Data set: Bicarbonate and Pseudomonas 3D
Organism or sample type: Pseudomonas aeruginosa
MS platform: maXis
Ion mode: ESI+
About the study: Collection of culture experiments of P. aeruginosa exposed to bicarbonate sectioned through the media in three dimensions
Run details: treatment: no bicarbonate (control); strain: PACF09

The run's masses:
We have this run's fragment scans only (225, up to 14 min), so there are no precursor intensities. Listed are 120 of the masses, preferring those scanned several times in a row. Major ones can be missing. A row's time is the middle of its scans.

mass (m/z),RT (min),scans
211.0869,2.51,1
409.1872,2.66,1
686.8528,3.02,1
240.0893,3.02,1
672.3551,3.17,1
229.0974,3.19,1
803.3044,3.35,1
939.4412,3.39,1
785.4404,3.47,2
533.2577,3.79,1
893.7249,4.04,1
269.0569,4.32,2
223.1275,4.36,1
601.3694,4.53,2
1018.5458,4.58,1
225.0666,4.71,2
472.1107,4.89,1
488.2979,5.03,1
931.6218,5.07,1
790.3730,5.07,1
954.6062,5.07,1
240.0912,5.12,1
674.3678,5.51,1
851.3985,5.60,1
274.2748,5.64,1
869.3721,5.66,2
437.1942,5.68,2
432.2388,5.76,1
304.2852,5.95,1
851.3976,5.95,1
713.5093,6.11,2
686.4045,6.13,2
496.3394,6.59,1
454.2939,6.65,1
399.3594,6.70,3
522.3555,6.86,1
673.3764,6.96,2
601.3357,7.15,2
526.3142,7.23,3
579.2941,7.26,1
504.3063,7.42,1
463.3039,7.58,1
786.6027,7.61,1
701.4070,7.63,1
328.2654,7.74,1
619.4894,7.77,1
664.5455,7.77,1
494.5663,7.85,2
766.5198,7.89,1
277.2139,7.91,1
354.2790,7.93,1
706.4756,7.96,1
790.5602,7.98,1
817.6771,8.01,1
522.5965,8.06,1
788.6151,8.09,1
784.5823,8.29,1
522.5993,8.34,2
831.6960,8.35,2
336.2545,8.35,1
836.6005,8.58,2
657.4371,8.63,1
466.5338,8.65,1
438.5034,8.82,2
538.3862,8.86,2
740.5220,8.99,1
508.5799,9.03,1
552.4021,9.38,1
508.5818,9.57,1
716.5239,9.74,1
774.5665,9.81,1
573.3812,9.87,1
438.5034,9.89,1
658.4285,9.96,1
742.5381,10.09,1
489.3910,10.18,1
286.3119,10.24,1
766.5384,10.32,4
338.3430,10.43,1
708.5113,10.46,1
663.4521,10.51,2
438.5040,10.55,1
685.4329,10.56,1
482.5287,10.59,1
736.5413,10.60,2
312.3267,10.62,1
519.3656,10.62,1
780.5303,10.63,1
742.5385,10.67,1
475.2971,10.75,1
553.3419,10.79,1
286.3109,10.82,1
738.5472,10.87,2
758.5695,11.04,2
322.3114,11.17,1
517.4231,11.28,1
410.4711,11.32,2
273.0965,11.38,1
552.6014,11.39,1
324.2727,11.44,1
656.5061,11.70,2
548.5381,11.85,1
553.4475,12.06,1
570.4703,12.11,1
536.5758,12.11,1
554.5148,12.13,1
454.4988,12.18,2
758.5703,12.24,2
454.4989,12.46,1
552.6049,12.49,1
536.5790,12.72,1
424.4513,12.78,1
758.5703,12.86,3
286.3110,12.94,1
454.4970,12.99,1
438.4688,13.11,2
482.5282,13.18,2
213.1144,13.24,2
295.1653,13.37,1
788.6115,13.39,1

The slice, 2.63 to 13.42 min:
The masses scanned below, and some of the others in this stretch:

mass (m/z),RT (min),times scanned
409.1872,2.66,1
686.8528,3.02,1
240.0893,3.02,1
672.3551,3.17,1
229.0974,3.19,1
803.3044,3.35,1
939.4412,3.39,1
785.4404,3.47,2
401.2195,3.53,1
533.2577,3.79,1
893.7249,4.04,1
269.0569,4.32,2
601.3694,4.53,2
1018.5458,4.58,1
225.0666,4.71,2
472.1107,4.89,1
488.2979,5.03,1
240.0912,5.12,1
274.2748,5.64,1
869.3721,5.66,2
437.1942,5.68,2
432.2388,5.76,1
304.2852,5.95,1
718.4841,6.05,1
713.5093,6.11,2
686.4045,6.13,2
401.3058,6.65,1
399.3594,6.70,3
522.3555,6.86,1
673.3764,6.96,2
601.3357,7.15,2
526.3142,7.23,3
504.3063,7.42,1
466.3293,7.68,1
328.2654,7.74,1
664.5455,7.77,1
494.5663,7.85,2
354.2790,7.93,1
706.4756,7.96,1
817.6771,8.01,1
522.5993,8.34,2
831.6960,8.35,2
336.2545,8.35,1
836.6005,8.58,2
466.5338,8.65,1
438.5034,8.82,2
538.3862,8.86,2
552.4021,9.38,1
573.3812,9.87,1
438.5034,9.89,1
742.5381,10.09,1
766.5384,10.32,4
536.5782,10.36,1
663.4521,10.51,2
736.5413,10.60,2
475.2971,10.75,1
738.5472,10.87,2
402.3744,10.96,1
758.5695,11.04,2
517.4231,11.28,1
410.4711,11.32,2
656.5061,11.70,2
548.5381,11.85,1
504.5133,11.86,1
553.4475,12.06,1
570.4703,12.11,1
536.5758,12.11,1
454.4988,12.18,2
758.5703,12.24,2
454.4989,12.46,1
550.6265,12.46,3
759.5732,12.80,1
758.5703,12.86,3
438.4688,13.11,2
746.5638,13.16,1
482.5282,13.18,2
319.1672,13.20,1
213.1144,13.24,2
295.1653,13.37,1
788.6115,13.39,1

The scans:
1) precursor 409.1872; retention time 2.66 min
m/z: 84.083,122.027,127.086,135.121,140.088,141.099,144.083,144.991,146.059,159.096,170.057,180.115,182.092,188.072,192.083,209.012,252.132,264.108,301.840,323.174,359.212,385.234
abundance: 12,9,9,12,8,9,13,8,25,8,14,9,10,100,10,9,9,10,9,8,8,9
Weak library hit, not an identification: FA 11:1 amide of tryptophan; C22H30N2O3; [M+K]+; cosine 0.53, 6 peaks. No confident formula.

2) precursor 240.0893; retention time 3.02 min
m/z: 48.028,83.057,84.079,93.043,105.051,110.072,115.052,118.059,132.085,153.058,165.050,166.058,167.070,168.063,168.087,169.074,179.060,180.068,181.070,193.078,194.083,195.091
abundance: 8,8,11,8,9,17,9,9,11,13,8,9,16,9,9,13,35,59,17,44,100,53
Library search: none. No confident formula. Mass differences fit CH2O2 to 194.083, C2H4O2 to 180.068.

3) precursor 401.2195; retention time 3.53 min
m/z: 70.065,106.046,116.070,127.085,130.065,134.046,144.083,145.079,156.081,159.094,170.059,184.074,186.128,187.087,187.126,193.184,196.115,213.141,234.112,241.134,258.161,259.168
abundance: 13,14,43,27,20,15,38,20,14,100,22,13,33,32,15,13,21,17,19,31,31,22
Best ion formula, uncertain: C21H29N4O4+. A better scan would help confirm this.
Annotated peaks:
70.065: C4H8N+
116.070: C5H10NO2+
130.065: C9H8N+
134.046: C7H6N2O+•
156.081: C11H10N+
170.059: C11H8NO+
186.128: C13H16N+
187.087: C11H11N2O+
234.112: C13H16NO3+ loss of C8H13N3O
241.134: C15H17N2O+ loss of C6H12N2O3

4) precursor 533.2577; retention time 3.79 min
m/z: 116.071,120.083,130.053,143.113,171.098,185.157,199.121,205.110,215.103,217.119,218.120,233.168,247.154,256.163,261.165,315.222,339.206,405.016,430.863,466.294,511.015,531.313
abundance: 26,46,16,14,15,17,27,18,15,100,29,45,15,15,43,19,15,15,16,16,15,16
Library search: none. No confident formula. Low-mass fragments fit 116.071 C5H10NO2+.

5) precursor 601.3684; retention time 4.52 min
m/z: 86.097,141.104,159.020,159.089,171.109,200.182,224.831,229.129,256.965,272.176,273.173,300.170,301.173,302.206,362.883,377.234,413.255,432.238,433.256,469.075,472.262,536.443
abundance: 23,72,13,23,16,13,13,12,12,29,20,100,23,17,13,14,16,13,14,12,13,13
Best ion formula, uncertain: C31H49N6O6+. A better scan would help confirm this.
Annotated peaks:
86.097: C5H12N+
229.129: C9H17N4O3+
272.176: C16H22N3O+
300.170: C17H22N3O2+
432.238: C24H34NO6+ loss of C7H15N5
472.262: C29H34N3O3+

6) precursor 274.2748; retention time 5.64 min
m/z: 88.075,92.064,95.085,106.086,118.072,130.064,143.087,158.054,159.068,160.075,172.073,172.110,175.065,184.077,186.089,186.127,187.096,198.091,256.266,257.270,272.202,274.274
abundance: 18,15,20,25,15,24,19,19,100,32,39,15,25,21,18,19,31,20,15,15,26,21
Best ion formula, uncertain: C16H36NO2+. Some main peaks are unassigned, so the spectrum may be mixed.

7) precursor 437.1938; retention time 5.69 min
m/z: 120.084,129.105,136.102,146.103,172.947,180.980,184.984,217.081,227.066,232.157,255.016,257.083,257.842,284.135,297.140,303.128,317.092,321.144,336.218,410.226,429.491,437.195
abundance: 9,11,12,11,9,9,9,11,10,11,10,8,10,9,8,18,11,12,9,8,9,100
Best ion formula, uncertain: C24H30NaO6+. This ion alone may not settle the call.

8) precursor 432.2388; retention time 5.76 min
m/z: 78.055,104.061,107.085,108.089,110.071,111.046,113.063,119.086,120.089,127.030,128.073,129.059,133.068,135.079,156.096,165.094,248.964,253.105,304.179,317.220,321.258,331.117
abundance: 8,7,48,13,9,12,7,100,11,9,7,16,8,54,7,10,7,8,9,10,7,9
Best ion formula, uncertain: C24H34NO6+.
Annotated peaks:
78.055: C2H8NO2+
107.085: C8H11+
119.086: C9H11+
135.079: C9H11O+
253.105: C13H17O5+ loss of C11H17NO
331.117: C18H19O6+ loss of C6H15N

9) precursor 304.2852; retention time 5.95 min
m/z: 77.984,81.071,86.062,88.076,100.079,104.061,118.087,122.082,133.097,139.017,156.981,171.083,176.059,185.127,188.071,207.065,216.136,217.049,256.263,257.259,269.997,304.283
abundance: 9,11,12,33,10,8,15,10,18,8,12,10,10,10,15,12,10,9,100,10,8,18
Ion formula C17H38NO3+; adduct and structure open.
Annotated peaks:
81.071: C6H9+
88.076: C4H10NO+
122.082: C4H12NO3+ loss of C13H26
256.263: C16H34NO+ loss of CH4O2
304.283: C17H38NO3+ (precursor)

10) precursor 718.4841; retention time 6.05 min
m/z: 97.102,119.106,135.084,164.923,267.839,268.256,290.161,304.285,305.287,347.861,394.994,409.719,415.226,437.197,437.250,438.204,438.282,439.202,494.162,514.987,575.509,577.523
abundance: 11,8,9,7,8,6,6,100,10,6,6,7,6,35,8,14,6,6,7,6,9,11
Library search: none. No confident formula. Low-mass fragments fit 119.106 C6H15O2+, 97.102 C7H13+.

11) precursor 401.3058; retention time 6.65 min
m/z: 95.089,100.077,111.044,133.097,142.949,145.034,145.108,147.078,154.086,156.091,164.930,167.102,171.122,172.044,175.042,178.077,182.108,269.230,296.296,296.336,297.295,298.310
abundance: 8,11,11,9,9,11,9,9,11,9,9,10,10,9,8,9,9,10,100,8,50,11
Best ion formula, uncertain: C26H41O3+. A better scan would help confirm this. Some main peaks are unassigned, so the spectrum may be mixed.

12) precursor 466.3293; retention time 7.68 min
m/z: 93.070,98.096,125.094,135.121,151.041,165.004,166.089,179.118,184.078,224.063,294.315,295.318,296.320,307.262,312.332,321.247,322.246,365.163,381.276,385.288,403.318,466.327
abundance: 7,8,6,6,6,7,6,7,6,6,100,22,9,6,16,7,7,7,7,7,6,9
Ion formula C23H49NO6P+; adduct and structure open.
Annotated peaks:
93.070: C7H9+
98.096: C6H12N+
294.315: C20H40N+ loss of C3H9O6P
307.262: C20H35O2+
381.276: C19H42O5P+ loss of C4H7NO
385.288: C22H42O3P+
466.327: C23H49NO6P+ (precursor)

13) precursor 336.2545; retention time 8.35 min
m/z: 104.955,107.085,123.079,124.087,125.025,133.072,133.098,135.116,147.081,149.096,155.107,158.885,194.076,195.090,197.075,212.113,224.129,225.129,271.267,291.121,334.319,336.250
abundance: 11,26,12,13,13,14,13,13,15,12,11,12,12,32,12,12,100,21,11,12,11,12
Best ion formula, uncertain: C20H34NO3+.
Annotated peaks:
107.085: C8H11+
123.079: C8H11O+
135.116: C10H15+
147.081: C10H11O+ loss of C10H23NO2
149.096: C10H13O+ loss of C10H21NO2
155.107: C9H15O2+ loss of C11H19NO
195.090: C10H13NO3+•
224.129: C12H18NO3+ loss of C8H16
336.250: C20H34NO3+ (precursor)

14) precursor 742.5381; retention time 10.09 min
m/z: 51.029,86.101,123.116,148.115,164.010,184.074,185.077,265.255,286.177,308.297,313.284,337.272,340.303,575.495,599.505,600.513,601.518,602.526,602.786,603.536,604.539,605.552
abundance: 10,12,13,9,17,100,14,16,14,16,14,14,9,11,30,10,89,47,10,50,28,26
Ion formula C41H77NO8P+; adduct and structure open.
Annotated peaks:
123.116: C9H15+
164.010: C4H7NO4P+
184.074: C5H15NO4P+
286.177: C11H29NO5P+
337.272: C21H37O3+
599.505: C39H67O4+
600.513: C35H71NO4P+ loss of C6H6O4
601.518: C39H69O4+ loss of C2H8NO4P
602.526: C35H73NO4P+ loss of C6H4O4
603.536: C39H71O4+ loss of C2H6NO4P
605.552: C39H73O4+ loss of C2H4NO4P

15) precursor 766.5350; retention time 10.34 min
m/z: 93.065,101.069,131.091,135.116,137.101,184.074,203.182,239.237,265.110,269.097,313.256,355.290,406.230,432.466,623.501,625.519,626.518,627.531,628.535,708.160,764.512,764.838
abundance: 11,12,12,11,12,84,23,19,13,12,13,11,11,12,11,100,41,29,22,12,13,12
Ion formula C43H77NO8P+; adduct and structure open. Class: Glycerophospholipids.
Annotated peaks:
135.116: C10H15+
239.237: C16H31O+
265.110: C17H15NO2+•
269.097: C20H13O+
625.519: C41H69O4+ loss of C2H8NO4P
627.531: C41H71O4+ loss of C2H6NO4P

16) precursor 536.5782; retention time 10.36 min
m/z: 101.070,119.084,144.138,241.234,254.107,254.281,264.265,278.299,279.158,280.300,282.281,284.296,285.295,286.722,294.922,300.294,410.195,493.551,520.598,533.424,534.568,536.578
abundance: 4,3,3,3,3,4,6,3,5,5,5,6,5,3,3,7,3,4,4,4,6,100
Best ion formula, uncertain: C36H74NO+. A better scan would help confirm this.

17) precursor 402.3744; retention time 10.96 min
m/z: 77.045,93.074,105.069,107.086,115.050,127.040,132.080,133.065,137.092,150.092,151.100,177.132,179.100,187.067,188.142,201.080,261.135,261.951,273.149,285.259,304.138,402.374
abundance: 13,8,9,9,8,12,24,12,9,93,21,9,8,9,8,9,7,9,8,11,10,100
Best ion formula, uncertain: C27H48NO+. A better scan would help confirm this.
Annotated peaks:
105.069: C8H9+
107.086: C8H11+
132.080: C9H10N+
133.065: C9H9O+
150.092: C9H12NO+
151.100: C9H13NO+•
188.142: C13H18N+
285.259: C21H33+ loss of C6H15NO
402.374: C27H48NO+ (precursor)

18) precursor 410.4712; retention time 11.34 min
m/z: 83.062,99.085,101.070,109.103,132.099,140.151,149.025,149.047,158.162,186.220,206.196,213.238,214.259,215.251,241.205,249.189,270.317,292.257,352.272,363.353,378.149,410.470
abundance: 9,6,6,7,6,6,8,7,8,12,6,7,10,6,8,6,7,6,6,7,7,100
Best ion formula, uncertain: C28H60N+.

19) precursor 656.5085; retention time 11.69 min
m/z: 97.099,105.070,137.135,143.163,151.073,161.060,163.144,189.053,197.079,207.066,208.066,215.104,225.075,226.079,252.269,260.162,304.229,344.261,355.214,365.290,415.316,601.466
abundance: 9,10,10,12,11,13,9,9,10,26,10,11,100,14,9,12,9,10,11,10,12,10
C37H70NO8+; most likely C37H66O8 as [M+NH4]+. No structure assigned. Class: Carboxylic acids and derivatives. A better scan would help confirm this.
Annotated peaks:
105.070: C8H9+
161.060: C10H9O2+
197.079: C10H13O4+
207.066: C11H11O4+
225.075: C11H13O5+
252.269: C17H34N+
304.229: C19H30NO2+
365.290: C19H41O6+
601.466: C34H65O8+ loss of C3H5N

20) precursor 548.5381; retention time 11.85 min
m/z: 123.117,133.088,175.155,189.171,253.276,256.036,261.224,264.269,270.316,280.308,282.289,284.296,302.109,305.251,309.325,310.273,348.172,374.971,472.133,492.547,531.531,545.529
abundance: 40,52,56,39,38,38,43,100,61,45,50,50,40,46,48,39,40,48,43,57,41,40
ceramide; Cer 18:1;O2/18:0; C36H71NO3; [M+H-H2O]+.
Annotated peaks:
123.117: C9H15+
264.269: C18H34N+
270.316: C18H40N+
284.296: C18H38NO+
310.273: C19H36NO2+
492.547: C34H70N+ loss of C2O2

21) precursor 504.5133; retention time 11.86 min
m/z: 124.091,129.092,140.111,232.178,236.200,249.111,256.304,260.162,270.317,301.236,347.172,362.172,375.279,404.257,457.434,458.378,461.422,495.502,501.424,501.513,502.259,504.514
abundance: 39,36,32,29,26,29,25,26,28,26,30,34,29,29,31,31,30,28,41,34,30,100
Best ion formula, uncertain: C32H67NNaO+. This ion alone may not settle the call. Some main peaks are unassigned, so the spectrum may be mixed.

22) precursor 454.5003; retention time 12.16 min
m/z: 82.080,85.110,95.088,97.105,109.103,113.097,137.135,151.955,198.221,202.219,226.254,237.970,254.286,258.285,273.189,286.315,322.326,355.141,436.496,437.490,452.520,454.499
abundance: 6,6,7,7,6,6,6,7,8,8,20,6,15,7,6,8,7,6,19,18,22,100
Best ion formula, uncertain: C30H64NO+. A better scan would help confirm this.

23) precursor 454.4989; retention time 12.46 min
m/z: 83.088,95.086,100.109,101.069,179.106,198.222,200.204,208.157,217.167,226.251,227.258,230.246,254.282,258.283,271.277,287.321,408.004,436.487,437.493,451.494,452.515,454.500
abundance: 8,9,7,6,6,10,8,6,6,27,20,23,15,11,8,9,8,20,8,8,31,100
Best ion formula, uncertain: C30H64NO+.

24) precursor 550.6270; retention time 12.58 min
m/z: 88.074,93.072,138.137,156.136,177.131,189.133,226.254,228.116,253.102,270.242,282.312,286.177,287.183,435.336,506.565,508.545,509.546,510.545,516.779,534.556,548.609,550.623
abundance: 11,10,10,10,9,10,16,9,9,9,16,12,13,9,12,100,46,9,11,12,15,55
Best ion formula, uncertain: C38H80N+. A better scan would help confirm this. Some main peaks are unassigned, so the spectrum may be mixed.

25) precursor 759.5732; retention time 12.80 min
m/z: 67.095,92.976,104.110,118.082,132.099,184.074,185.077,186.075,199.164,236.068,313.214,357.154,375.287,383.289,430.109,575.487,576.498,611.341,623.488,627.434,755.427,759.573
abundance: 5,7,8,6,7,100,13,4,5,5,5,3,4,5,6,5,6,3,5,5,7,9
Likely the lipid PC 34:2 (C42H80NO8P, [M+H]+). What was isolated is the M+1 isotope of that ion.

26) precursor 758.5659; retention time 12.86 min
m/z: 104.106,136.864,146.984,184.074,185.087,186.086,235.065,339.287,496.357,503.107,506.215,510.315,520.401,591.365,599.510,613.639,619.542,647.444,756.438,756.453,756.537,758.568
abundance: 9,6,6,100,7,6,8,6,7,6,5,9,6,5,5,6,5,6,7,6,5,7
C42H81NO8P+; most likely C42H80NO8P as [M+H]+. No structure assigned.
Annotated peaks:
104.106: C5H14NO+
146.984: C4H4O4P+
184.074: C5H15NO4P+
339.287: C21H39O3+
496.357: C28H51NO4P+
510.315: C24H49NO8P+
520.401: C31H54NO5+
619.542: C36H76O5P+ loss of C6H5NO3
758.568: C42H81NO8P+ (precursor)

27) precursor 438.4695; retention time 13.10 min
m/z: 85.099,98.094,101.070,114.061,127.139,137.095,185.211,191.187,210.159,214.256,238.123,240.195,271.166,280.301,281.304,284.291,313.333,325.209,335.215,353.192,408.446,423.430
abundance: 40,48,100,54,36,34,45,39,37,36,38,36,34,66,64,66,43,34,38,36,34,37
Best ion formula, uncertain: C29H60NO+. A better scan would help confirm this.

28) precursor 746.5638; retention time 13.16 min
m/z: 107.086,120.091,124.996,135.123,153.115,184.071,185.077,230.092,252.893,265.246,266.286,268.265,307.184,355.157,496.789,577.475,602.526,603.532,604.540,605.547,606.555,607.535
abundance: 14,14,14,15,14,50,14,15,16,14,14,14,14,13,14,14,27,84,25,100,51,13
Best ion formula, uncertain: C41H81NO8P+.
Annotated peaks:
107.086: C8H11+
230.092: C10H17NO3P+
266.286: C18H36N+
268.265: C17H34NO+
602.526: C35H73NO4P+ loss of C6H8O4
603.532: C39H71O4+
604.540: C35H75NO4P+ loss of C6H6O4
605.547: C39H73O4+ loss of C2H8NO4P
606.555: C35H77NO4P+ loss of C6H4O4

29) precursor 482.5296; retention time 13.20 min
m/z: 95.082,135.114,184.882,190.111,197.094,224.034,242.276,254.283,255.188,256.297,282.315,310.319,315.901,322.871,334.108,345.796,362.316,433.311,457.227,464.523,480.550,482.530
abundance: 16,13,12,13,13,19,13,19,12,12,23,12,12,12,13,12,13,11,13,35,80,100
Best ion formula, uncertain: C32H68NO+. A better scan would help confirm this. Some main peaks are unassigned, so the spectrum may be mixed.

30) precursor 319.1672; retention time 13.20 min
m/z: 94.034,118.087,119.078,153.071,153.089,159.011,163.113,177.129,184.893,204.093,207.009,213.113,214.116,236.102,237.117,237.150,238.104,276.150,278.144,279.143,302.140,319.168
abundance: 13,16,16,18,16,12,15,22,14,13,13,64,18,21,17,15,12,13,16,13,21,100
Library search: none. No confident formula. Mass differences fit NH3 to 302.140. Low-mass fragments fit 118.087 C5H12NO2+.

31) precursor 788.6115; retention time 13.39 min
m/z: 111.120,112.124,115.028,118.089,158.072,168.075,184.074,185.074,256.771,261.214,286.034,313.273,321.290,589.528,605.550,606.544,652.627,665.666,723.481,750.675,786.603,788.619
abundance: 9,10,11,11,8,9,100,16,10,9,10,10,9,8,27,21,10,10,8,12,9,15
C44H87NO8P+; most likely C44H86NO8P as [M+H]+. No structure assigned.
Annotated peaks:
313.273: C19H37O3+
589.528: C35H74O4P+ loss of C9H13NO4
605.550: C39H73O4+ loss of C5H14NO4P
606.544: C38H72NO4+ loss of C6H15O4P
788.619: C44H87NO8P+ (precursor)

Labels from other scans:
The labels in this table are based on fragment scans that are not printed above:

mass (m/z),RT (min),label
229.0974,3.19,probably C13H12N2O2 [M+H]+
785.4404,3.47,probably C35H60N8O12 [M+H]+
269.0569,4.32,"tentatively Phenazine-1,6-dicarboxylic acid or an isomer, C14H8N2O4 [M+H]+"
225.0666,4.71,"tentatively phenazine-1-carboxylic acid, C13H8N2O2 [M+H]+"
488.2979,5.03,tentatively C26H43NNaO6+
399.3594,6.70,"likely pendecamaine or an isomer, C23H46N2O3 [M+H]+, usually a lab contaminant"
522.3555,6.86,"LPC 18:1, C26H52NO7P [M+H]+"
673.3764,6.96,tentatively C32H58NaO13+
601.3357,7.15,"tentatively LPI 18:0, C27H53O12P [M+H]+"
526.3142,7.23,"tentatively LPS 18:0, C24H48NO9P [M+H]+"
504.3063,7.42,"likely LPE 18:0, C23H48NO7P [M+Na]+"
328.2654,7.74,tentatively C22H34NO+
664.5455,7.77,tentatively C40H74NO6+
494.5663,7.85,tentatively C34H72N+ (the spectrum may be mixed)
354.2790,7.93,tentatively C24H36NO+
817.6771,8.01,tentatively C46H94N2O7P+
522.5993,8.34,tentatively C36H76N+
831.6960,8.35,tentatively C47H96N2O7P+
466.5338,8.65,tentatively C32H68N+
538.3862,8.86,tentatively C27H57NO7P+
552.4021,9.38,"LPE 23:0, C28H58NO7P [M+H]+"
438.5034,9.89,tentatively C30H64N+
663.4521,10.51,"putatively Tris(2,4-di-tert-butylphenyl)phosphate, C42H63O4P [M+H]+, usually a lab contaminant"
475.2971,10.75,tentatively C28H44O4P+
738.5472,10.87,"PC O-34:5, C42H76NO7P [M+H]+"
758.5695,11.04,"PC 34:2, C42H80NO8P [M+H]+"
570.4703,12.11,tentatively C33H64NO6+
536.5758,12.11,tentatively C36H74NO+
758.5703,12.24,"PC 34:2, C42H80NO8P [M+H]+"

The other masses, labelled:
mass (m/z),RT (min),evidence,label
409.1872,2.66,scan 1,not assigned
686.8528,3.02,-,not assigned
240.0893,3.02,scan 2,not assigned
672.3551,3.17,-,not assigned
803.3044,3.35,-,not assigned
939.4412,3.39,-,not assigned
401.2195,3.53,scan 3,tentatively C21H29N4O4+
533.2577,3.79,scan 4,not assigned
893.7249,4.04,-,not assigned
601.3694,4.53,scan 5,tentatively C31H49N6O6+
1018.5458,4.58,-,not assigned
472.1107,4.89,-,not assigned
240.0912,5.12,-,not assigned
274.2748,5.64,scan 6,tentatively C16H36NO2+ (the spectrum may be mixed)
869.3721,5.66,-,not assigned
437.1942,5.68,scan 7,tentatively C24H30NaO6+
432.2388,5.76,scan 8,tentatively C24H34NO6+
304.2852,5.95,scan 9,C17H38NO3+
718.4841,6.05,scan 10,not assigned
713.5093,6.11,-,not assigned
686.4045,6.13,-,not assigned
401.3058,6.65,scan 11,tentatively C26H41O3+ (the spectrum may be mixed)
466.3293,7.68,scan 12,C23H49NO6P+
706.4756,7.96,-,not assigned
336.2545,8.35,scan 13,tentatively C20H34NO3+
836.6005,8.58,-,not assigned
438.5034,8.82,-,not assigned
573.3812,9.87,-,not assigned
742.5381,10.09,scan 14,C41H77NO8P+
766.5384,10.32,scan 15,C43H77NO8P+
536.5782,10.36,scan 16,tentatively C36H74NO+
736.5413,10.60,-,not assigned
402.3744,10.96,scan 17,tentatively C27H48NO+
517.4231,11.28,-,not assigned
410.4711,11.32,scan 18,tentatively C28H60N+
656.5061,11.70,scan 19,probably C37H66O8 [M+NH4]+
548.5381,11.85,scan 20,"Cer 18:1;O2/18:0, C36H71NO3 [M+H-H2O]+"
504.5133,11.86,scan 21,tentatively C32H67NNaO+ (the spectrum may be mixed)
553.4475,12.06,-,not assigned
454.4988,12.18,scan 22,tentatively C30H64NO+
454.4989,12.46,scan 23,tentatively C30H64NO+
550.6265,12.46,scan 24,tentatively C38H80N+ (the spectrum may be mixed)
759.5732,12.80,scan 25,perhaps an isotope peak of C42H81NO8P+
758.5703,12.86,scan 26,probably C42H80NO8P [M+H]+
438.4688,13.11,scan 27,tentatively C29H60NO+
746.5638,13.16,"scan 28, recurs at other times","tentatively C41H81NO8P+ (perhaps background, or a peak's tail)"
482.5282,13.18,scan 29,tentatively C32H68NO+ (the spectrum may be mixed)
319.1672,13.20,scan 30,not assigned
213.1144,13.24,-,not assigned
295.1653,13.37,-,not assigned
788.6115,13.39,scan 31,probably C44H86NO8P [M+H]+